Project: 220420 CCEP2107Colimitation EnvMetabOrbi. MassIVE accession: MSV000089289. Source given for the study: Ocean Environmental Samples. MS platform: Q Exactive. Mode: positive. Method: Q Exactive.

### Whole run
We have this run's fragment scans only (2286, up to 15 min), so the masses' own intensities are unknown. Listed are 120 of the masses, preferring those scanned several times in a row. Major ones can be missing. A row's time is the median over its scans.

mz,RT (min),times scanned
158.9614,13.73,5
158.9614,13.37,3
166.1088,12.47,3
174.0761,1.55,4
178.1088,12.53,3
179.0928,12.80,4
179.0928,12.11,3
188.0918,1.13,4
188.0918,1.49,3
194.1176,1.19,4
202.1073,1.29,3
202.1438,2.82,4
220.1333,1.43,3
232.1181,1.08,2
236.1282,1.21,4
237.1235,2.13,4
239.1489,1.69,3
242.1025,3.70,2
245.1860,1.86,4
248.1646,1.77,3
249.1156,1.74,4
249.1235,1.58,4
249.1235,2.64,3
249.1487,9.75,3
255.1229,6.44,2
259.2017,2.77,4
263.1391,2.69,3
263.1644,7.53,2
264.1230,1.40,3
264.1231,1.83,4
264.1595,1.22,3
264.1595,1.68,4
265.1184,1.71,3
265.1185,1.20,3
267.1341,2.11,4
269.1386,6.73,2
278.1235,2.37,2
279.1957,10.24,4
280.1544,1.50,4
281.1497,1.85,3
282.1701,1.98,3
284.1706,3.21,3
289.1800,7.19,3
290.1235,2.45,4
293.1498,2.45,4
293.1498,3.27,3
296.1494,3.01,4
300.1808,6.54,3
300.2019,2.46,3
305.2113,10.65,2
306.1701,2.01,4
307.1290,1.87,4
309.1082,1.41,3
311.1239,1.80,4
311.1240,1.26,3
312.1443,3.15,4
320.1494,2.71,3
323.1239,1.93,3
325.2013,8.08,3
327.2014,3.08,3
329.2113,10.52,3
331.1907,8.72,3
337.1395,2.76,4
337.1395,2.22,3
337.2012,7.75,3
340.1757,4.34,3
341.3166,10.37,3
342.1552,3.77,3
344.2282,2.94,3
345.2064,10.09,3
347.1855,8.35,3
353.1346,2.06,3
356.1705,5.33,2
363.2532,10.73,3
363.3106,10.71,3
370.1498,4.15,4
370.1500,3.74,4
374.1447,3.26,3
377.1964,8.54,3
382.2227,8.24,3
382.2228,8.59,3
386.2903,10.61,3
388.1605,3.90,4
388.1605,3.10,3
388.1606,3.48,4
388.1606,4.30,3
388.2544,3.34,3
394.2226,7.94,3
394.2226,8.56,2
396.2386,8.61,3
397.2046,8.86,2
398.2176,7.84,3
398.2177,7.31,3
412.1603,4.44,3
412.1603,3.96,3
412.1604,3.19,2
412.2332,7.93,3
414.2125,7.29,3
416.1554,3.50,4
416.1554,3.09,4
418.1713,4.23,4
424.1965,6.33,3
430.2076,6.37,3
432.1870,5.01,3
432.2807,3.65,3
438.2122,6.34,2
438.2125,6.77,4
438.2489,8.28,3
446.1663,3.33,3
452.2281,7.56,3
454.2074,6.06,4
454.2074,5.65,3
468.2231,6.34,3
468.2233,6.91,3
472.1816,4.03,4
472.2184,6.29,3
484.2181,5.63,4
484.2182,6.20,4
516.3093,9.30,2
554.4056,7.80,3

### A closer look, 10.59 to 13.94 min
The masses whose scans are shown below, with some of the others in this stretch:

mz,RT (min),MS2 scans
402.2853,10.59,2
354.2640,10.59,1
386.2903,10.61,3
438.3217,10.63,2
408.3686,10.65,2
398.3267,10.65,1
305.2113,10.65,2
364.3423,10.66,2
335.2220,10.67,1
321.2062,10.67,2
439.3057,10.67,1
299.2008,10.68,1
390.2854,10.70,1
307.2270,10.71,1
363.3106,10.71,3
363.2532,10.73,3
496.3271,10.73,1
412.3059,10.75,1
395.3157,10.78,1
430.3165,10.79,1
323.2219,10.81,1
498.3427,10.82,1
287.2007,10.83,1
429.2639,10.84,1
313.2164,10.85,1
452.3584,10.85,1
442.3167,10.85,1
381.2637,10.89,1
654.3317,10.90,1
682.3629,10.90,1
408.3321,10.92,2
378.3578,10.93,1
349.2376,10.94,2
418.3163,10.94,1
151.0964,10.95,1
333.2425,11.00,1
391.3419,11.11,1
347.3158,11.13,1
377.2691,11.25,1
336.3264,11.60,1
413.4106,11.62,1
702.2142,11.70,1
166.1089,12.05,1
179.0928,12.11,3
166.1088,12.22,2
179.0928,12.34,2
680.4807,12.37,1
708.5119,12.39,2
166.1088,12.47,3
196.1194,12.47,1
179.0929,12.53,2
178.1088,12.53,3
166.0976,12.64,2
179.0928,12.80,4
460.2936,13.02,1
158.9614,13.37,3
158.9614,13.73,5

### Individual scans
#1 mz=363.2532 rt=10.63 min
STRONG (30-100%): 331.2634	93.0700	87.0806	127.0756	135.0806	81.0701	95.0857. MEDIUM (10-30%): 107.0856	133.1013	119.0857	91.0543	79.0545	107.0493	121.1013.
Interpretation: Likely formula C22H34O4 ([M+H]+, ion C22H35O4+).
Assigned peaks: 135.0806: C9H11O+; 127.0756: C7H11O2+; 121.1013: C9H13+; 119.0857: C9H11+; 107.0856: C8H11+; 107.0493: C7H7O+; 95.0857: C7H11+; 93.0700: C7H9+; 91.0543: C7H7+; 87.0806: C5H11O+; 81.0701: C6H9+; 79.0545: C6H7+

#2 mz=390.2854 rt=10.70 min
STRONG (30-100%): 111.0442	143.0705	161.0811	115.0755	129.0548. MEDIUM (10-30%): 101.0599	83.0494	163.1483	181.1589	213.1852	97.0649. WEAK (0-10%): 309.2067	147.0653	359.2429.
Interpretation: Likely formula C20H36O6 ([M+NH4]+, ion C20H40NO6+).
Assigned peaks: 359.2429: C19H35O6+; 309.2067: C18H29O4+; 213.1852: C13H25O2+; 181.1589: C12H21O+; 163.1483: C12H19+; 161.0811: C7H13O4+; 147.0653: C6H11O4+; 143.0705: C7H11O3+; 129.0548: C6H9O3+; 115.0755: C6H11O2+; 111.0442: C6H7O2+; 101.0599: C5H9O2+; 97.0649: C6H9O+; 83.0494: C5H7O+

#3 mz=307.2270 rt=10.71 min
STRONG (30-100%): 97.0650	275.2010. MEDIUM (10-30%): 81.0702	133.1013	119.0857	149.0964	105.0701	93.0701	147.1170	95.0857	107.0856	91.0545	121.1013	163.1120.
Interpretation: The ion is C19H31O3+.
Assigned peaks: 275.2010: C18H27O2+; 163.1120: C11H15O+; 149.0964: C10H13O+; 147.1170: C11H15+; 121.1013: C9H13+; 119.0857: C9H11+; 107.0856: C8H11+; 105.0701: C8H9+; 97.0650: C6H9O+; 95.0857: C7H11+; 93.0701: C7H9+; 91.0545: C7H7+; 81.0702: C6H9+

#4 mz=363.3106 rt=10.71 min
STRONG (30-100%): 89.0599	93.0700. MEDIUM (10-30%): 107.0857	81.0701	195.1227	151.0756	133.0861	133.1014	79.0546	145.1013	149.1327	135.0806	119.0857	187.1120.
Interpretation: Tentatively 3,6,9,12-Tetraoxatetracosan-1-ol, CCCCCCCCCCCCOCCOCCOCCOCCO or a related isomer (C20H42O5, [M+H]+).
Assigned peaks: 195.1227: C8H19O5+; 149.1327: C11H17+; 145.1013: C11H13+; 135.0806: C9H11O+; 119.0857: C9H11+; 107.0857: C8H11+; 93.0700: C7H9+; 81.0701: C6H9+; 79.0546: C6H7+
Ranked candidates for C20H42O5 [M+H]+: 3,6,9,12-Tetraoxatetracosan-1-ol, CCCCCCCCCCCCOCCOCCOCCOCCO: 10%; other: 90%

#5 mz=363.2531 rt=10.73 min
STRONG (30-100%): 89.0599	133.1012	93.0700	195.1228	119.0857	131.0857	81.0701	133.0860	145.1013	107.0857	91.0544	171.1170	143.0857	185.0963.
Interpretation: Likely formula C22H34O4 ([M+H]+, ion C22H35O4+).
Assigned peaks: 185.0963: C13H13O+; 171.1170: C13H15+; 145.1013: C11H13+; 143.0857: C11H11+; 131.0857: C10H11+; 119.0857: C9H11+; 107.0857: C8H11+; 93.0700: C7H9+; 91.0544: C7H7+; 81.0701: C6H9+

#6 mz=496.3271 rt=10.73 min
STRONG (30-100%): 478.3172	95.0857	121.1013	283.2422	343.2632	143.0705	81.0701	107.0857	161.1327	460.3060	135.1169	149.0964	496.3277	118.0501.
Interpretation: The ion is C27H46NO7+.
Assigned peaks: 496.3277: C27H46NO7+ precursor; 478.3172: C27H44NO6+; 460.3060: C27H42NO5+; 343.2632: C23H35O2+; 283.2422: C21H31+; 161.1327: C12H17+; 149.0964: C10H13O+; 143.0705: C7H11O3+; 135.1169: C10H15+; 121.1013: C9H13+; 118.0501: C4H8NO3+; 107.0857: C8H11+; 95.0857: C7H11+; 81.0701: C6H9+

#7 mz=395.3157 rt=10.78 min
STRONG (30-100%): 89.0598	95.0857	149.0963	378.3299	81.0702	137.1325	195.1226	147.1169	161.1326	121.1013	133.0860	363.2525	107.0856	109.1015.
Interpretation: Likely formula C24H42O4 ([M+H]+, ion C24H43O4+).
Assigned peaks: 161.1326: C12H17+; 149.0963: C10H13O+; 147.1169: C11H15+; 137.1325: C10H17+; 121.1013: C9H13+; 109.1015: C8H13+; 107.0856: C8H11+; 95.0857: C7H11+; 81.0702: C6H9+

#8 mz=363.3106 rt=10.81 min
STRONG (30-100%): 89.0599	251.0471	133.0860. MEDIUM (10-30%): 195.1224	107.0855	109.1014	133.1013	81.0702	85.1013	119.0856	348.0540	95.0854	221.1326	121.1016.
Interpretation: [M+H]+ of C20H42O5; probably 3,6,9,12-Tetraoxatetracosan-1-ol, CCCCCCCCCCCCOCCOCCOCCOCCO or a near isomer. Likely class: Organooxygen compounds.
Assigned peaks: 195.1224: C8H19O5+; 121.1016: C9H13+; 119.0856: C9H11+; 109.1014: C8H13+; 107.0855: C8H11+; 95.0854: C7H11+; 85.1013: C6H13+; 81.0702: C6H9+
Ranked candidates for C20H42O5 [M+H]+: 3,6,9,12-Tetraoxatetracosan-1-ol, CCCCCCCCCCCCOCCOCCOCCOCCO: 21%; other: 79%

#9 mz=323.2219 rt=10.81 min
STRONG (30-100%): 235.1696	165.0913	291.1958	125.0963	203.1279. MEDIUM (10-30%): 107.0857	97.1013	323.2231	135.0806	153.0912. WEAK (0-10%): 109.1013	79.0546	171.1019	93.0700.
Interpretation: Likely formula C19H30O4 ([M+H]+, ion C19H31O4+).
Assigned peaks: 323.2231: C19H31O4+ precursor; 291.1958: C18H27O3+; 235.1696: C15H23O2+; 203.1279: C10H19O4+; 171.1019: C9H15O3+; 165.0913: C10H13O2+; 153.0912: C9H13O2+; 135.0806: C9H11O+; 125.0963: C8H13O+; 109.1013: C8H13+; 107.0857: C8H11+; 97.1013: C7H13+; 93.0700: C7H9+; 79.0546: C6H7+

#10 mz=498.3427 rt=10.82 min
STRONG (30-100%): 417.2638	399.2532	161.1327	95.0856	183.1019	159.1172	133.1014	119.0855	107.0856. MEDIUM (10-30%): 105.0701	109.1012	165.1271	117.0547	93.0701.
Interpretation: The ion is C27H48NO7+.
Assigned peaks: 417.2638: C25H37O5+; 399.2532: C25H35O4+; 183.1019: C10H15O3+; 165.1271: C11H17O+; 161.1327: C12H17+; 159.1172: C12H15+; 119.0855: C9H11+; 117.0547: C5H9O3+; 109.1012: C8H13+; 107.0856: C8H11+; 105.0701: C8H9+; 95.0856: C7H11+; 93.0701: C7H9+

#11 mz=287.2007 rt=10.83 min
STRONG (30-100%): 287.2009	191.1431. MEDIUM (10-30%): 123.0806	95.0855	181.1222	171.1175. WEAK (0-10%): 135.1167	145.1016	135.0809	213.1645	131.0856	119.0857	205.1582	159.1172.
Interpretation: The ion is C19H27O2+.
Assigned peaks: 287.2009: C19H27O2+ precursor; 213.1645: C16H21+; 205.1582: C14H21O+; 191.1431: C13H19O+; 181.1222: C11H17O2+; 171.1175: C13H15+; 159.1172: C12H15+; 145.1016: C11H13+; 135.1167: C10H15+; 135.0809: C9H11O+; 131.0856: C10H11+; 123.0806: C8H11O+; 119.0857: C9H11+; 95.0855: C7H11+

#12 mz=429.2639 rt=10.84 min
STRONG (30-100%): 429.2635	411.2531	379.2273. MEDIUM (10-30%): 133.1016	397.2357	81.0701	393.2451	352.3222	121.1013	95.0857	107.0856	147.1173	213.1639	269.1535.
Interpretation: The ion is C26H37O5+.
Assigned peaks: 429.2635: C26H37O5+ precursor; 411.2531: C26H35O4+; 379.2273: C25H31O3+; 269.1535: C18H21O2+; 213.1639: C16H21+; 147.1173: C11H15+; 121.1013: C9H13+; 107.0856: C8H11+; 95.0857: C7H11+; 81.0701: C6H9+

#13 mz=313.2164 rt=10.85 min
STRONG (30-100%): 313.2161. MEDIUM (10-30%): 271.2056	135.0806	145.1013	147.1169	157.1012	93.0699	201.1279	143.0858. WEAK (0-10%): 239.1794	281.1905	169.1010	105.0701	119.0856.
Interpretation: The ion is C21H29O2+.
Assigned peaks: 313.2161: C21H29O2+ precursor; 281.1905: C20H25O+; 271.2056: C19H27O+; 239.1794: C18H23+; 201.1279: C14H17O+; 169.1010: C13H13+; 157.1012: C12H13+; 147.1169: C11H15+; 145.1013: C11H13+; 143.0858: C11H11+; 135.0806: C9H11O+; 119.0856: C9H11+; 105.0701: C8H9+; 93.0699: C7H9+

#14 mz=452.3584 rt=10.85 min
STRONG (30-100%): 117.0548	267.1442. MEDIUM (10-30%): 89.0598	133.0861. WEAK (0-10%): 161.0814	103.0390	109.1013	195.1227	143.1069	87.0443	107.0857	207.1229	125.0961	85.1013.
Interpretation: Likely formula C23H46O7 ([M+NH4]+, ion C23H50NO7+).
Assigned peaks: 267.1442: C11H23O7+; 207.1229: C9H19O5+; 195.1227: C8H19O5+; 161.0814: C7H13O4+; 143.1069: C8H15O2+; 125.0961: C8H13O+; 117.0548: C5H9O3+; 109.1013: C8H13+; 107.0857: C8H11+; 103.0390: C4H7O3+; 89.0598: C4H9O2+; 87.0443: C4H7O2+; 85.1013: C6H13+
Ranked candidates for C23H46O7 [M+NH4]+: CCCCCCCCCCCCOCCOCCOCCOCCOCC(=O)OC: 18%; other: 82%

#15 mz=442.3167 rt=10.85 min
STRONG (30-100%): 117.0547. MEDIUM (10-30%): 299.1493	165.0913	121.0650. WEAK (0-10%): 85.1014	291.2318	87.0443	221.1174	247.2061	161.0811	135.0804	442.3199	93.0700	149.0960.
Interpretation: Likely formula C24H40O6 ([M+NH4]+, ion C24H44NO6+).
Assigned peaks: 442.3199: C24H44NO6+ precursor; 299.1493: C15H23O6+; 291.2318: C19H31O2+; 221.1174: C13H17O3+; 165.0913: C10H13O2+; 121.0650: C8H9O+; 117.0547: C5H9O3+; 87.0443: C4H7O2+; 85.1014: C6H13+
Ranked candidates for C24H40O6 [M+NH4]+: CCCCCCCCCc1ccc(OCCOCCOCCOCC(=O)OC)cc1: 43%; CCCCCCC(C)(C)c1ccc(OCCOCCOCCOCC(=O)OC)cc1 (in silico): 4%; other: 53%

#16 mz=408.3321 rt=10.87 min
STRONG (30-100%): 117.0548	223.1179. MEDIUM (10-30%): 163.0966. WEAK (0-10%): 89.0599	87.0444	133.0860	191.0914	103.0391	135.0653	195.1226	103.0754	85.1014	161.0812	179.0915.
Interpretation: [M+NH4]+ of C21H42O6; probably methyl 2-[2-[2-(2-dodecoxyethoxy)ethoxy]ethoxy]acetate, CCCCCCCCCCCCOCCOCCOCCOCC(=O)OC or a near isomer.
Assigned peaks: 223.1179: C9H19O6+; 191.0914: C8H15O5+; 163.0966: C7H15O4+; 117.0548: C5H9O3+; 103.0391: C4H7O3+; 87.0444: C4H7O2+

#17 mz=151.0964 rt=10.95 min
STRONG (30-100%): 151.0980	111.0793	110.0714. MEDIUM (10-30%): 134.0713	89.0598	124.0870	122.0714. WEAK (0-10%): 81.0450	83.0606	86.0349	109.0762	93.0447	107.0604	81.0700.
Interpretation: The ion is C7H11N4+. May be an in-source fragment.
Assigned peaks: 151.0980: C7H11N4+ precursor; 134.0713: C7H8N3+; 124.0870: C6H10N3+; 122.0714: C6H8N3+; 110.0714: C5H8N3+; 109.0762: C6H9N2+; 93.0447: C5H5N2+; 83.0606: C4H7N2+; 81.0450: C4H5N2+

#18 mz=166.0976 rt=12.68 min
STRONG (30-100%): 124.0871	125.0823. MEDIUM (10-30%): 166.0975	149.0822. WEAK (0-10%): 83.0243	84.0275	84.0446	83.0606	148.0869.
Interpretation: Likely formula C8H11N3O ([M+H]+, ion C8H12N3O+).
Assigned peaks: 166.0975: C8H12N3O+ precursor; 124.0871: C6H10N3+
Ranked candidates for C8H11N3O [M+H]+: N-(2,5-dimethylpyrimidin-4-yl)acetamide, CC(=O)Nc1nc(C)ncc1C (in silico): 9%; CC(=O)Nc1cnc(C)nc1C (in silico): 4%; CC(=O)Nc1nc(C)cnc1C (in silico): 4%; other: 83%

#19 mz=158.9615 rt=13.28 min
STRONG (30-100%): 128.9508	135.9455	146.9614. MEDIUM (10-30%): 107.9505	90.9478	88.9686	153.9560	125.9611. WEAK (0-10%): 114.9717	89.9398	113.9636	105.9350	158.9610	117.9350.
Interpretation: Reads as salt cluster ion.

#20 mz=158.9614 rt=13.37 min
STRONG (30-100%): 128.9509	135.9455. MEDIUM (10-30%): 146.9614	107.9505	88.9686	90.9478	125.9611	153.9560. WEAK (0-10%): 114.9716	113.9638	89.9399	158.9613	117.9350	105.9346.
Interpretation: Reads as salt cluster ion.

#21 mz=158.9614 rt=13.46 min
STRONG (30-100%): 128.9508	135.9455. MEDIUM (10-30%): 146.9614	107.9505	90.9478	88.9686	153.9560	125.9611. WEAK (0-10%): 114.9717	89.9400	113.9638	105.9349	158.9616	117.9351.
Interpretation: Reads as salt cluster ion.

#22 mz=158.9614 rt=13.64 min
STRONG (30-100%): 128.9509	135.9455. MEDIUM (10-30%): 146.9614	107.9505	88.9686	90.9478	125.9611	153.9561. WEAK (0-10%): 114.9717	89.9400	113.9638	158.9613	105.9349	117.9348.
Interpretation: Reads as salt cluster ion.

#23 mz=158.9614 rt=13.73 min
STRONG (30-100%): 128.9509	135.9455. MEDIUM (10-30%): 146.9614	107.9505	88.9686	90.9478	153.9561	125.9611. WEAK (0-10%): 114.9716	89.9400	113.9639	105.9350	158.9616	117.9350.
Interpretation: Reads as salt cluster ion.

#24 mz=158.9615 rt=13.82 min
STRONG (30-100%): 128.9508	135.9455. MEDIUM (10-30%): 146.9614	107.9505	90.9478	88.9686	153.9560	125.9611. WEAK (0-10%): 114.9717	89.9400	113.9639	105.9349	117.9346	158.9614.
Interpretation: Reads as salt cluster ion.

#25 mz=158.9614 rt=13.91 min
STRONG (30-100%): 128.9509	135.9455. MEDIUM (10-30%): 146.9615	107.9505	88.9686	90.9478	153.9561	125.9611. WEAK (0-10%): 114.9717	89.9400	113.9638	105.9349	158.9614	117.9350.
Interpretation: Reads as salt cluster ion.

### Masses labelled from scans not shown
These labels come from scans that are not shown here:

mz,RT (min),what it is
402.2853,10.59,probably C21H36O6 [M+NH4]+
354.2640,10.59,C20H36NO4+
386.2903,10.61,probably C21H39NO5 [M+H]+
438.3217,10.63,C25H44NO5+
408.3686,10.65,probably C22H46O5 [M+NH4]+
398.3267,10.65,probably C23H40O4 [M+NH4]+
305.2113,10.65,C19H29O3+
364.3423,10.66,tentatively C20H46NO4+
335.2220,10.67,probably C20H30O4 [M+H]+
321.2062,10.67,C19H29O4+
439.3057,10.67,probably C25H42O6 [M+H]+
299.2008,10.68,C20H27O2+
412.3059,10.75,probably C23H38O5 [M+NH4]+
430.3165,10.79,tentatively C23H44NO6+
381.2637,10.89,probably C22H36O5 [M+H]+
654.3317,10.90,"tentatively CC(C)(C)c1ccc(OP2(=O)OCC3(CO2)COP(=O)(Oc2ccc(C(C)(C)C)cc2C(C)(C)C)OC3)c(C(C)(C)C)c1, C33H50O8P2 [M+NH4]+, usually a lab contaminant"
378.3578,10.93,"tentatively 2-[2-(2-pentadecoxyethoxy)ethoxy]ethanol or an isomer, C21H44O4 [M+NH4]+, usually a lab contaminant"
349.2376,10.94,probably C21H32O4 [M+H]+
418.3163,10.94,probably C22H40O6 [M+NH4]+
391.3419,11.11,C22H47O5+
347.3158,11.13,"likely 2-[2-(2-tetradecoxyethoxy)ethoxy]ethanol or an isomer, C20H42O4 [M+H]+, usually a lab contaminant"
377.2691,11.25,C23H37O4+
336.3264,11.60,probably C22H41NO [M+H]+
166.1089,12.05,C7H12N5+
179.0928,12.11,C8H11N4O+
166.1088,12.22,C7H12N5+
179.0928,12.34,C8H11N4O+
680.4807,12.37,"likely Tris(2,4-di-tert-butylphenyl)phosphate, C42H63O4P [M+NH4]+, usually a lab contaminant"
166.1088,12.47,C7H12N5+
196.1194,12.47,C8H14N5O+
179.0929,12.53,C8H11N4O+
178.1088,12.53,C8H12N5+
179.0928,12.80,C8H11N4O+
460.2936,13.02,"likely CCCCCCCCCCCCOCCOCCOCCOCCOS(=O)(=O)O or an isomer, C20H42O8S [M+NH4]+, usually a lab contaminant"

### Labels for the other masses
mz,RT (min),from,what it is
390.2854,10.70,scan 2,probably C20H36O6 [M+NH4]+
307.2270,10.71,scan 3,C19H31O3+
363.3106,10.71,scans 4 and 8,"likely 3,6,9,12-Tetraoxatetracosan-1-ol or an isomer, C20H42O5 [M+H]+, usually a lab contaminant"
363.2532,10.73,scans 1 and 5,probably C22H34O4 [M+H]+
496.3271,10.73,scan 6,C27H46NO7+
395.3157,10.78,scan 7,probably C24H42O4 [M+H]+
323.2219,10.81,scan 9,probably C19H30O4 [M+H]+
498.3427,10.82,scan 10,C27H48NO7+
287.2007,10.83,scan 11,C19H27O2+
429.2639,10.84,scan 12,C26H37O5+
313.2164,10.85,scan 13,C21H29O2+
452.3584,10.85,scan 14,probably C23H46O7 [M+NH4]+
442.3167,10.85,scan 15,probably C24H40O6 [M+NH4]+
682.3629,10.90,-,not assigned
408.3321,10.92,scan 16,"likely methyl 2-[2-[2-(2-dodecoxyethoxy)ethoxy]ethoxy]acetate or an isomer, C21H42O6 [M+NH4]+, usually a lab contaminant"
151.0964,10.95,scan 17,C7H11N4+
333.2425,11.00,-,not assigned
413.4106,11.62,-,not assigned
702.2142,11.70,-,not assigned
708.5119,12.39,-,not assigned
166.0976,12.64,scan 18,probably C8H11N3O [M+H]+
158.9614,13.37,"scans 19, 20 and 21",probably a salt cluster ion
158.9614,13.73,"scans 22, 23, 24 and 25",probably a salt cluster ion